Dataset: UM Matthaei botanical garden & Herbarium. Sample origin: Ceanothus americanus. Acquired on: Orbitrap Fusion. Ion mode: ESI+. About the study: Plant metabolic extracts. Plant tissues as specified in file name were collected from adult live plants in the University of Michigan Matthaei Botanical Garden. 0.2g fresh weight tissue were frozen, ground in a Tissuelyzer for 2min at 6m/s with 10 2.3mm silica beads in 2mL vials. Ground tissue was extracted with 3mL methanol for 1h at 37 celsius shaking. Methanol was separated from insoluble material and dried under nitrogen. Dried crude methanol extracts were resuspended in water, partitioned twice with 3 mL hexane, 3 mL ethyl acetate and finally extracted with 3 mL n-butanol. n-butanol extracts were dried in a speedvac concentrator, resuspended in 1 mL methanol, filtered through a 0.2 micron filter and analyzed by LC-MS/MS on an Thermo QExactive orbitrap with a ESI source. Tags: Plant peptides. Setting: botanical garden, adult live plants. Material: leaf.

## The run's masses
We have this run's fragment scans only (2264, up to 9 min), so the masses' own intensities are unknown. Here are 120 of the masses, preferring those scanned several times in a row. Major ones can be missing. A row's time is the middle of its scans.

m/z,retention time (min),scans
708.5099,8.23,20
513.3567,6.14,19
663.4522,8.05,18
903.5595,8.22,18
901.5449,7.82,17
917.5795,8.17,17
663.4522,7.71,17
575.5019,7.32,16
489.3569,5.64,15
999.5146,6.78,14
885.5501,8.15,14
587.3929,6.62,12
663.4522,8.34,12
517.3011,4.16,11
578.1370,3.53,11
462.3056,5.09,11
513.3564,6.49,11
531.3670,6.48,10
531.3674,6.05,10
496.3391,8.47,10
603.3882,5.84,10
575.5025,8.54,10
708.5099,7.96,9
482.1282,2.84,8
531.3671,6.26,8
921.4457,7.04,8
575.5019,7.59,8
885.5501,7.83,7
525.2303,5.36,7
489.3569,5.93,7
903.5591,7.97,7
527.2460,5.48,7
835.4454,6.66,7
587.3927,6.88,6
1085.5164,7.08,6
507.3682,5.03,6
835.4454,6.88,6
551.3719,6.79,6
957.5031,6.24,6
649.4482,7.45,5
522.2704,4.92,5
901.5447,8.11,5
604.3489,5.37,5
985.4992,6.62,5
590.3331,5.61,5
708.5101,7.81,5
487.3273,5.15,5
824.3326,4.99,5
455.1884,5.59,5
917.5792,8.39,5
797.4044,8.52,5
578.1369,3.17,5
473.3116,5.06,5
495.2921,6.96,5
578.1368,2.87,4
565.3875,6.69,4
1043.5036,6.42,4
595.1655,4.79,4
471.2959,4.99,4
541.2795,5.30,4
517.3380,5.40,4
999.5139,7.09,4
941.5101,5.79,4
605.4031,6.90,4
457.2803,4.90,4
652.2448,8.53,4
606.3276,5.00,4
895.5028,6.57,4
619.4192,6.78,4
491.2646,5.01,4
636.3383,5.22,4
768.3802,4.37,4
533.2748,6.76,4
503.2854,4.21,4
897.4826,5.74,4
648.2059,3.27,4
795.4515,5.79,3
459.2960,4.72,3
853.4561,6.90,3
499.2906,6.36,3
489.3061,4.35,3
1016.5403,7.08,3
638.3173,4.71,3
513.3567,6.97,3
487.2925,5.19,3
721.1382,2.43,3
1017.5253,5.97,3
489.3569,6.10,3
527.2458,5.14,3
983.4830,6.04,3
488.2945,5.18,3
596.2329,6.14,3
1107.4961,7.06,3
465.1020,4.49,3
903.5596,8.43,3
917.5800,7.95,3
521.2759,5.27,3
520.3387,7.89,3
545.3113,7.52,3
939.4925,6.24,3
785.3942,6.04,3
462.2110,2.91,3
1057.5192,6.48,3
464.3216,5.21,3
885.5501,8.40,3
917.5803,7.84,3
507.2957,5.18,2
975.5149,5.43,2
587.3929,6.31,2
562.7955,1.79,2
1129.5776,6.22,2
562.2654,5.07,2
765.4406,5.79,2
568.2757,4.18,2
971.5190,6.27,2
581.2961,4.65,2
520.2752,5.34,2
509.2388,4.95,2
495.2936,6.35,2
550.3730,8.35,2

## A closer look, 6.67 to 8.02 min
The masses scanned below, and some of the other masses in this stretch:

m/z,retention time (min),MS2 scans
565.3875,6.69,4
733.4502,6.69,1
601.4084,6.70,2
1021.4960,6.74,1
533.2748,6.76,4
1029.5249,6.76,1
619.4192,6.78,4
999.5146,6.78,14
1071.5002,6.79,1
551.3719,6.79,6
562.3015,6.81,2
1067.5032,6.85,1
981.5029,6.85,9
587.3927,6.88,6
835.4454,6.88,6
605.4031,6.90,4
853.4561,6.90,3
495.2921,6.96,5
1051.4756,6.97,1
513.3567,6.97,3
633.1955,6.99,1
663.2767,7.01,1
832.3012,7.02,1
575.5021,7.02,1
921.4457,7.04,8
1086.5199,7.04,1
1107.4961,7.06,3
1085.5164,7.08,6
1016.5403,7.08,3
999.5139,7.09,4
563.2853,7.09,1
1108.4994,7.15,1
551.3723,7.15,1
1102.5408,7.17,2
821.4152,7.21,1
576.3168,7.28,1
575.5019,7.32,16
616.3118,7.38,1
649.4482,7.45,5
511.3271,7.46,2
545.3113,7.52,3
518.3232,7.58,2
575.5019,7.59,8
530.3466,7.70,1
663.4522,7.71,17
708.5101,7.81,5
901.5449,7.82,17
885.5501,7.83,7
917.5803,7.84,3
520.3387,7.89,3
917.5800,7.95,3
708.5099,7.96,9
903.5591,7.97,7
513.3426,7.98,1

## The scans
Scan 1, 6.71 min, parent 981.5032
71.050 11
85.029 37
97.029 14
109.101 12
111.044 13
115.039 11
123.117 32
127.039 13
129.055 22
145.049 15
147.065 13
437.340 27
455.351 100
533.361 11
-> The ion is C50H77O19+. This ion alone may not settle the call. Estimated probability 0.93.
Peak assignments: 455.351 C30H47O3+; 437.340 C30H45O2+; 147.065 C6H11O4+; 145.049 C6H9O4+; 129.055 C6H9O3+; 127.039 C6H7O3+; 123.117 C9H15+; 115.039 C5H7O3+; 111.044 C6H7O2+; 109.101 C8H13+; 97.029 C5H5O2+; 85.029 C4H5O2+; 71.050 C4H7O+

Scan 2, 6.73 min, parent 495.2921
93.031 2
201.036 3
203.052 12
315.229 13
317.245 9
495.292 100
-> C25H44NaO8+; most likely C25H44O8 as [M+Na]+. No structure assigned. Estimated probability 0.99.
Peak assignments: 495.292 C25H44NaO8+ (precursor); 317.245 C19H34NaO2+; 315.229 C19H32NaO2+; 203.052 C6H12NaO6+; 93.031 C4H6NaO+

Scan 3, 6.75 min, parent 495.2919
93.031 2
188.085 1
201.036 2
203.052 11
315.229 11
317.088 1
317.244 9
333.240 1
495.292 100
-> C25H44NaO8+; most likely C25H44O8 as [M+Na]+. No structure assigned. Estimated probability 0.99.
Peak assignments: 495.292 C25H44NaO8+ (precursor); 333.240 C19H34NaO3+; 317.244 C19H34NaO2+; 315.229 C19H32NaO2+; 203.052 C6H12NaO6+; 201.036 C6H10NaO6+; 93.031 C4H6NaO+

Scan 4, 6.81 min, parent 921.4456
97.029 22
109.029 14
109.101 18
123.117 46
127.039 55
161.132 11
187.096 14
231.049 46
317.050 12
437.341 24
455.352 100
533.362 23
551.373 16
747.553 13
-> The ion is C45H70NaO18+. This ion alone may not settle the call. Estimated probability 0.91.
Peak assignments: 317.050 C12H13O10+; 231.049 C9H11O7+; 187.096 C9H15O4+; 161.132 C12H17+; 127.039 C6H7O3+; 123.117 C9H15+; 109.101 C8H13+; 109.029 C6H5O2+; 97.029 C5H5O2+

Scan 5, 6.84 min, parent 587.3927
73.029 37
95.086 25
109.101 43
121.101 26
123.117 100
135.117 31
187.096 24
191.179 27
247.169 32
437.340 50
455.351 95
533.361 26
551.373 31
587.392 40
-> The ion is C35H55O7+. Estimated probability 0.93.
Chance of each structure for C35H54O7 [M+H]+: 7% 18-Dehydroursolic acid 3-arabinoside, CC1=C2C3=CCC4C5(C)CCC(OC6OCC(O)C(O)C6O)C(C)(C)C5CCC4(C)C3(C)CCC2(C(=O)O)CCC1C; 4% CC1C2C3=CCC4C5(C)CCC(OC6OCC(O)C(O)C6O)C(C)(C)C5CCC4(C)C3(C)CCC23CCC1(C)OC3=O; 89% none of these
Peak assignments: 587.392 C35H55O7+ (precursor); 551.373 C35H51O5+ loss of 2 H2O; 533.361 C35H49O4+ loss of 3 H2O; 455.351 C30H47O3+; 437.340 C30H45O2+; 247.169 C16H23O2+; 191.179 C14H23+; 187.096 C9H15O4+; 135.117 C10H15+; 123.117 C9H15+; 121.101 C9H13+; 109.101 C8H13+; 95.086 C7H11+; 73.029 C3H5O2+

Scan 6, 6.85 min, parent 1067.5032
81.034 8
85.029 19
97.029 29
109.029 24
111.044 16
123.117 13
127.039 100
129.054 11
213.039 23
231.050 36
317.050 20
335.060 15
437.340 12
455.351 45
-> The ion is C51H80NaO22+. This ion alone may not settle the call. Estimated probability 0.91.
Peak assignments: 231.050 C9H11O7+; 213.039 C9H9O6+; 129.054 C6H9O3+; 127.039 C6H7O3+; 123.117 C9H15+; 111.044 C6H7O2+; 109.029 C6H5O2+; 97.029 C5H5O2+; 85.029 C4H5O2+; 81.034 C5H5O+

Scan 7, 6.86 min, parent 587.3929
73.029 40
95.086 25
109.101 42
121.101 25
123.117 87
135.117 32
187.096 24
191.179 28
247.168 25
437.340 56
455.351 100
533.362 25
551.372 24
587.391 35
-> The ion is C35H55O7+. Estimated probability 0.93.
Chance of each structure for C35H54O7 [M+H]+: 7% 18-Dehydroursolic acid 3-arabinoside, CC1=C2C3=CCC4C5(C)CCC(OC6OCC(O)C(O)C6O)C(C)(C)C5CCC4(C)C3(C)CCC2(C(=O)O)CCC1C; 4% CC1C2C3=CCC4C5(C)CCC(OC6OCC(O)C(O)C6O)C(C)(C)C5CCC4(C)C3(C)CCC23CCC1(C)OC3=O; 89% none of these
Peak assignments: 587.391 C35H55O7+ (precursor); 551.372 C35H51O5+ loss of 2 H2O; 533.362 C35H49O4+ loss of 3 H2O; 455.351 C30H47O3+; 437.340 C30H45O2+; 247.168 C16H23O2+; 191.179 C14H23+; 187.096 C9H15O4+; 135.117 C10H15+; 123.117 C9H15+; 121.101 C9H13+; 109.101 C8H13+; 95.086 C7H11+; 73.029 C3H5O2+

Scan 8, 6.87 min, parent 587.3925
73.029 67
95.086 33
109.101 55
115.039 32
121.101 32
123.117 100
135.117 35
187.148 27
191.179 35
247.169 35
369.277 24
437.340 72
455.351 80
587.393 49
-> The ion is C35H55O7+. Estimated probability 0.93.
Chance of each structure for C35H54O7 [M+H]+: 7% 18-Dehydroursolic acid 3-arabinoside, CC1=C2C3=CCC4C5(C)CCC(OC6OCC(O)C(O)C6O)C(C)(C)C5CCC4(C)C3(C)CCC2(C(=O)O)CCC1C; 4% CC1C2C3=CCC4C5(C)CCC(OC6OCC(O)C(O)C6O)C(C)(C)C5CCC4(C)C3(C)CCC23CCC1(C)OC3=O; 89% none of these
Peak assignments: 587.393 C35H55O7+ (precursor); 455.351 C30H47O3+; 437.340 C30H45O2+; 369.277 C25H37O2+; 247.169 C16H23O2+; 191.179 C14H23+; 187.148 C14H19+; 135.117 C10H15+; 123.117 C9H15+; 121.101 C9H13+; 115.039 C5H7O3+; 109.101 C8H13+; 95.086 C7H11+; 73.029 C3H5O2+

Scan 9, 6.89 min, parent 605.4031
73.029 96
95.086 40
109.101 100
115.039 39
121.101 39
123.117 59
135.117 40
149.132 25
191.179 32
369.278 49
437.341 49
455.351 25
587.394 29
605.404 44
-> C35H57O8+; most likely C35H56O8 as [M+H]+. No structure assigned. Estimated probability 0.96.
Peak assignments: 605.404 C35H57O8+ (precursor); 587.394 C35H55O7+ loss of H2O; 455.351 C30H47O3+; 437.341 C30H45O2+; 369.278 C25H37O2+; 191.179 C14H23+; 149.132 C11H17+; 135.117 C10H15+; 123.117 C9H15+; 121.101 C9H13+; 115.039 C5H7O3+; 109.101 C8H13+; 95.086 C7H11+; 73.029 C3H5O2+

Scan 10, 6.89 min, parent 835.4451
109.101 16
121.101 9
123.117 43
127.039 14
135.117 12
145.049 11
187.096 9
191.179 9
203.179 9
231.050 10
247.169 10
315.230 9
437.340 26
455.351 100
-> Best ion formula, uncertain: C44H67O15+. Estimated probability 0.82.
Peak assignments: 455.351 C30H47O3+; 437.340 C30H45O2+; 247.169 C16H23O2+; 231.050 C9H11O7+; 203.179 C15H23+; 191.179 C14H23+; 187.096 C9H15O4+; 145.049 C6H9O4+; 135.117 C10H15+; 127.039 C6H7O3+; 123.117 C9H15+; 121.101 C9H13+; 109.101 C8H13+

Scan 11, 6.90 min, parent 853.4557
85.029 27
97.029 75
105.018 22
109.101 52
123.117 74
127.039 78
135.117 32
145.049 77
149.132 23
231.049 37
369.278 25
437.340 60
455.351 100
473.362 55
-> C44H69O16+; most likely C44H68O16 as [M+H]+. No structure assigned. Estimated probability 0.76.
Peak assignments: 473.362 C30H49O4+; 455.351 C30H47O3+; 437.340 C30H45O2+; 369.278 C25H37O2+; 231.049 C9H11O7+; 149.132 C11H17+; 145.049 C6H9O4+; 135.117 C10H15+; 127.039 C6H7O3+; 123.117 C9H15+; 109.101 C8H13+; 105.018 C3H5O4+; 97.029 C5H5O2+; 85.029 C4H5O2+

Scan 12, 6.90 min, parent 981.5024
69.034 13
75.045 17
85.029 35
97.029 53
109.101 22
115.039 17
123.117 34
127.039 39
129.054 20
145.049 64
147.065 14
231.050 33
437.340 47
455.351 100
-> Best ion formula, uncertain: C50H77O19+. A better scan would help confirm this. Estimated probability 0.83.
Peak assignments: 455.351 C30H47O3+; 437.340 C30H45O2+; 231.050 C9H11O7+; 147.065 C6H11O4+; 145.049 C6H9O4+; 129.054 C6H9O3+; 127.039 C6H7O3+; 123.117 C9H15+; 115.039 C5H7O3+; 109.101 C8H13+; 97.029 C5H5O2+; 85.029 C4H5O2+; 75.045 C3H7O2+; 69.034 C4H5O+

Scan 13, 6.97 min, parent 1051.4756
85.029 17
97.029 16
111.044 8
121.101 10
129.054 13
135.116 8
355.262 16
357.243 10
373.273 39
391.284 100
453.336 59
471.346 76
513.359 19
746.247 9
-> Fragments with one fitting formula: 135.116 C10H15+, 121.101 C9H13+, 97.029 C5H5O2+, 85.029 C4H5O2+. No confident formula. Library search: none.

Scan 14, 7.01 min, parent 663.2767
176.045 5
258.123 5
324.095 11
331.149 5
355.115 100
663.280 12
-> Best ion formula, uncertain: C35H44NaO11+. This ion alone may not settle the call. Estimated probability 0.68.
Peak assignments: 663.280 C35H44NaO11+ (precursor); 355.115 C18H20NaO6+; 331.149 C26H19+; 324.095 C17H17NaO5+•

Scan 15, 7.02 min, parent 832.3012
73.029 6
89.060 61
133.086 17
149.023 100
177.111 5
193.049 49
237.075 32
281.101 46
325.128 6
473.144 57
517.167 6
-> C40H50NO18+; most likely C40H46O18 as [M+NH4]+. No structure assigned. Estimated probability 0.83.
Chance of each structure for C40H46O18 [M+NH4]+: 10% O=C(OCCOCCO)c1ccc(C(=O)OCCOCCOC(=O)c2ccc(C(=O)OCCOCCOC(=O)c3ccc(C(=O)OCCOCCO)cc3)cc2)cc1; 6% O=C(OCCOCCO)c1ccccc1C(=O)OCCOCCOC(=O)c1ccccc1C(=O)OCCOCCOC(=O)c1ccccc1C(=O)OCCOCCO (in silico); 3% O=C(OCCOCCOCCO)c1ccccc1C(=O)OCCOC(=O)c1ccccc1C(=O)OCCOC(=O)c1ccccc1C(=O)OCCOCCOCCO (in silico); 81% none of these
Peak assignments: 473.144 C24H25O10+; 325.128 C16H21O7+; 281.101 C14H17O6+; 237.075 C12H13O5+; 193.049 C10H9O4+; 149.023 C8H5O3+; 133.086 C6H13O3+; 89.060 C4H9O2+; 73.029 C3H5O2+

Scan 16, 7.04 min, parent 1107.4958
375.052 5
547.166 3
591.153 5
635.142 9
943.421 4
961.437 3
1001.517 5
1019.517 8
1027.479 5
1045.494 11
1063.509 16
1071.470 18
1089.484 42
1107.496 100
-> C53H80NaO23+; most likely C53H80O23 as [M+Na]+. No structure assigned. This ion alone may not settle the call. Estimated probability 0.75.
Peak assignments: 1107.496 C53H80NaO23+ (precursor); 1089.484 C53H78NaO22+ loss of H2O; 1063.509 C52H80NaO21+ loss of CO2; 1045.494 C52H78NaO20+ loss of CH2O3; 1027.479 C50H75O22+ loss of C3H5NaO; 961.437 C47H70NaO19+; 943.421 C45H67O21+; 635.142 C23H32NaO19+; 375.052 C12H16NaO12+

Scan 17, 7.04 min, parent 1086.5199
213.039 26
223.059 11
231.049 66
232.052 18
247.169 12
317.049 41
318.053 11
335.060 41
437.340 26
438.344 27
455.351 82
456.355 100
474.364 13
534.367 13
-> C53H81O23+; most likely C53H80O23 as [M+H]+. No structure assigned. The selected precursor is its M+1 isotope peak. Estimated probability 0.75.

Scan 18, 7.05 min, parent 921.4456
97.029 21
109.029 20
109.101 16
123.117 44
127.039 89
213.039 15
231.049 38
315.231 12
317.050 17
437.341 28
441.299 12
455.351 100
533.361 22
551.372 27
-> Best ion formula, uncertain: C45H70NaO18+. This ion alone may not settle the call. Estimated probability 0.76.
Peak assignments: 231.049 C9H11O7+; 213.039 C9H9O6+; 127.039 C6H7O3+; 123.117 C9H15+; 109.101 C8H13+; 109.029 C6H5O2+; 97.029 C5H5O2+

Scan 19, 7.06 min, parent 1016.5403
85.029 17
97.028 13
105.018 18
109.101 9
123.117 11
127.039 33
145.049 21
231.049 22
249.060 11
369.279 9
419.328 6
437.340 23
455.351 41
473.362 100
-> C50H82NO20+; most likely C50H78O20 as [M+NH4]+. No structure assigned. Estimated probability 0.78.
Peak assignments: 473.362 C30H49O4+; 455.351 C30H47O3+; 437.340 C30H45O2+; 369.279 C25H37O2+; 249.060 C9H13O8+; 231.049 C9H11O7+; 145.049 C6H9O4+; 127.039 C6H7O3+; 123.117 C9H15+; 109.101 C8H13+; 105.018 C3H5O4+; 97.028 C5H5O2+; 85.029 C4H5O2+

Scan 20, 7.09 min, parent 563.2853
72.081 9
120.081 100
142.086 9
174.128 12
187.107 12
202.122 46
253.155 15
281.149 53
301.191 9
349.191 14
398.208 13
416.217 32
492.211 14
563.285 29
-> Best ion formula, uncertain: C31H39N4O6+. Estimated probability 0.58.
Peak assignments: 563.285 C31H39N4O6+ (precursor); 492.211 C27H30N3O6+ loss of C4H9N; 416.217 C22H30N3O5+; 398.208 C22H28N3O4+; 349.191 C22H25N2O2+; 301.191 C18H25N2O2+; 281.149 C14H21N2O4+; 253.155 C13H21N2O3+; 202.122 C13H16NO+; 187.107 C8H15N2O3+; 174.128 C12H16N+; 142.086 C7H12NO2+; 120.081 C8H10N+; 72.081 C4H10N+

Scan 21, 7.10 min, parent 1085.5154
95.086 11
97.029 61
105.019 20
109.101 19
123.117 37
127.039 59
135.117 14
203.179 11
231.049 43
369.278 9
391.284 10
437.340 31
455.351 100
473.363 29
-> Elutes with scan 16, and the two masses fit one molecule, C53H80O23, as [M+Na]+ there and [M+H]+ here. The ion is then C53H81O23+.
Peak assignments: 473.363 C30H49O4+; 455.351 C30H47O3+; 437.340 C30H45O2+; 391.284 C24H39O4+; 369.278 C25H37O2+; 231.049 C9H11O7+; 203.179 C15H23+; 135.117 C10H15+; 127.039 C6H7O3+; 123.117 C9H15+; 109.101 C8H13+; 105.019 C3H5O4+; 97.029 C5H5O2+; 95.086 C7H11+

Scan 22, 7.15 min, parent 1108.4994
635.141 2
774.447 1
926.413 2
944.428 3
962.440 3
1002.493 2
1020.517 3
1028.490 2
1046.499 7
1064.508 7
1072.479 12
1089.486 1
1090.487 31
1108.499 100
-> Losses from the precursor: H2O to 1090.487, 2 H2O to 1072.479, CO2 to 1064.508, C6H10O4 to 962.440. No confident formula. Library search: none.

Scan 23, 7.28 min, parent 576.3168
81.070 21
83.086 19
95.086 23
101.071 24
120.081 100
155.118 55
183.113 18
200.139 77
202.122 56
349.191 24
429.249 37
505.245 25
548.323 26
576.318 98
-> Losses from the precursor: CO to 548.323. Fragments with one fitting formula: 120.081 C8H10N+, 101.071 C4H9N2O+, 95.086 C7H11+, 83.086 C6H11+, 81.070 C6H9+. No confident formula. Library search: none.

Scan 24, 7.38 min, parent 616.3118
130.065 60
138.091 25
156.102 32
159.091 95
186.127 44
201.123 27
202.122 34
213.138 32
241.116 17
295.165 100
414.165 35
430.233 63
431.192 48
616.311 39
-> Fragments with one fitting formula: 159.091 C10H11N2+, 130.065 C9H8N+. Tentative formulas, best first: C34H42N5O6+, score 0.16. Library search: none.

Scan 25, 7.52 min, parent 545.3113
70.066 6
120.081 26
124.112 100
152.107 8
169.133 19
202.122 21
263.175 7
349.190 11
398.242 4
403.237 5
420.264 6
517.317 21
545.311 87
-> Losses from the precursor: CO to 517.317. Fragments with one fitting formula: 124.112 C8H14N+, 120.081 C8H10N+, 70.066 C4H8N+. No confident formula. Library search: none.

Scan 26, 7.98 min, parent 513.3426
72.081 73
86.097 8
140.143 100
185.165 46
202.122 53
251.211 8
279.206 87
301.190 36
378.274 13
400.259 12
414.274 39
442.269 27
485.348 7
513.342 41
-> Fragments with one fitting formula: 140.143 C9H18N+, 86.097 C5H12N+, 72.081 C4H10N+. Tentative formulas, best first: C29H45N4O4+, score 0.22. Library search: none.

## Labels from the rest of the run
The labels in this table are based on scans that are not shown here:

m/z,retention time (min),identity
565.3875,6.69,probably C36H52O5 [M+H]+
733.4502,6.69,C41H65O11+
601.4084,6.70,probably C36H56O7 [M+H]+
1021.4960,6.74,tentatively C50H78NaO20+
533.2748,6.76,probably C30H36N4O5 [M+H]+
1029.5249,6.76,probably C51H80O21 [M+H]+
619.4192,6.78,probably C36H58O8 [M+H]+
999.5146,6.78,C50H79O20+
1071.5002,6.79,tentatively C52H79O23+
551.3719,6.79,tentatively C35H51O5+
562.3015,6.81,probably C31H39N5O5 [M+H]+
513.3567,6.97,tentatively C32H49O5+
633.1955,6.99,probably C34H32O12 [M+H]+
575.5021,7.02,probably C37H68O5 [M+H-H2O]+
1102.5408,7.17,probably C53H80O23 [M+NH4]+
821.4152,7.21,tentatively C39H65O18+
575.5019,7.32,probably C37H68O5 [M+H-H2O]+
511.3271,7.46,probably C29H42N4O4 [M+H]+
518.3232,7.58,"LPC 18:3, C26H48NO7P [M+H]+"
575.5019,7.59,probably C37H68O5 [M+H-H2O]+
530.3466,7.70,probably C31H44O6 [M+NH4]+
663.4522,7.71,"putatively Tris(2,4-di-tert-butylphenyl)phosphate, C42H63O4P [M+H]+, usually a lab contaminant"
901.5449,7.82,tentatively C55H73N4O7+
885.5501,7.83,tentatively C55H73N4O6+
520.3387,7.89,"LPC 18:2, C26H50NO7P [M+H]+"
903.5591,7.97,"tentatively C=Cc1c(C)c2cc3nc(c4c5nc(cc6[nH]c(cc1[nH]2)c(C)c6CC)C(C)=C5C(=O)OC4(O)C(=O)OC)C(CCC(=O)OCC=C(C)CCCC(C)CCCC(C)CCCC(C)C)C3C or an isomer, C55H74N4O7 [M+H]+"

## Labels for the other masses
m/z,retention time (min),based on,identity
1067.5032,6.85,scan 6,probably C51H80NaO22+
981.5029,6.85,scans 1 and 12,probably C50H77O19+
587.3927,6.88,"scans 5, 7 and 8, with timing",probably [M+H-H2O]+ of the molecule that gives 605.4031 (C35H56O8)
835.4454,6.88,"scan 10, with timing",probably [M+H-H2O]+ of the molecule that gives 853.4561 (C44H68O16)
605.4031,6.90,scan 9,probably C35H56O8 [M+H]+
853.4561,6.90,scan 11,probably C44H68O16 [M+H]+
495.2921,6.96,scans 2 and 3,probably C25H44O8 [M+Na]+
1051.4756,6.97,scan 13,unknown
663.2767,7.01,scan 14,tentatively C35H44NaO11+
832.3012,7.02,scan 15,probably C40H46O18 [M+NH4]+
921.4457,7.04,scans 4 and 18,probably C45H70NaO18+
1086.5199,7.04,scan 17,perhaps an isotope peak of C53H81O23+
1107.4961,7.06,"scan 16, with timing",probably [M+Na]+ of the molecule that gives 1085.5164 (C53H80O23)
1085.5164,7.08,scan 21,probably C53H80O23 [M+H]+
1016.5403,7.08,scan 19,probably C50H78O20 [M+NH4]+
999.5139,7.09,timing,probably [M+H]+ of the molecule that gives 1016.5403 (C50H78O20)
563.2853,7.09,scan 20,tentatively C31H39N4O6+
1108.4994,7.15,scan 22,unknown
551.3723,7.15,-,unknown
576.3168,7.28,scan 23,unknown
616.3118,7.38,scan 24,unknown
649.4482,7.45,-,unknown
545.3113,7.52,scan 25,unknown
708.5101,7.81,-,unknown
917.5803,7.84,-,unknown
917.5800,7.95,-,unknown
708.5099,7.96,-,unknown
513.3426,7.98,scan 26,unknown

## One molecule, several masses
- At 6.90 min, 2 masses probably come from one molecule, C35H56O8: 605.4031 [M+H]+ and 587.3927 [M+H-H2O]+.
- At 6.90 min, 2 masses probably come from one molecule, C44H68O16: 853.4561 [M+H]+ and 835.4454 [M+H-H2O]+.
- At 7.08 min, 2 masses probably come from one molecule, C53H80O23: 1085.5164 [M+H]+ and 1107.4961 [M+Na]+.
- At 7.08 min, 2 masses probably come from one molecule, C50H78O20: 1016.5403 [M+NH4]+ and 999.5139 [M+H]+.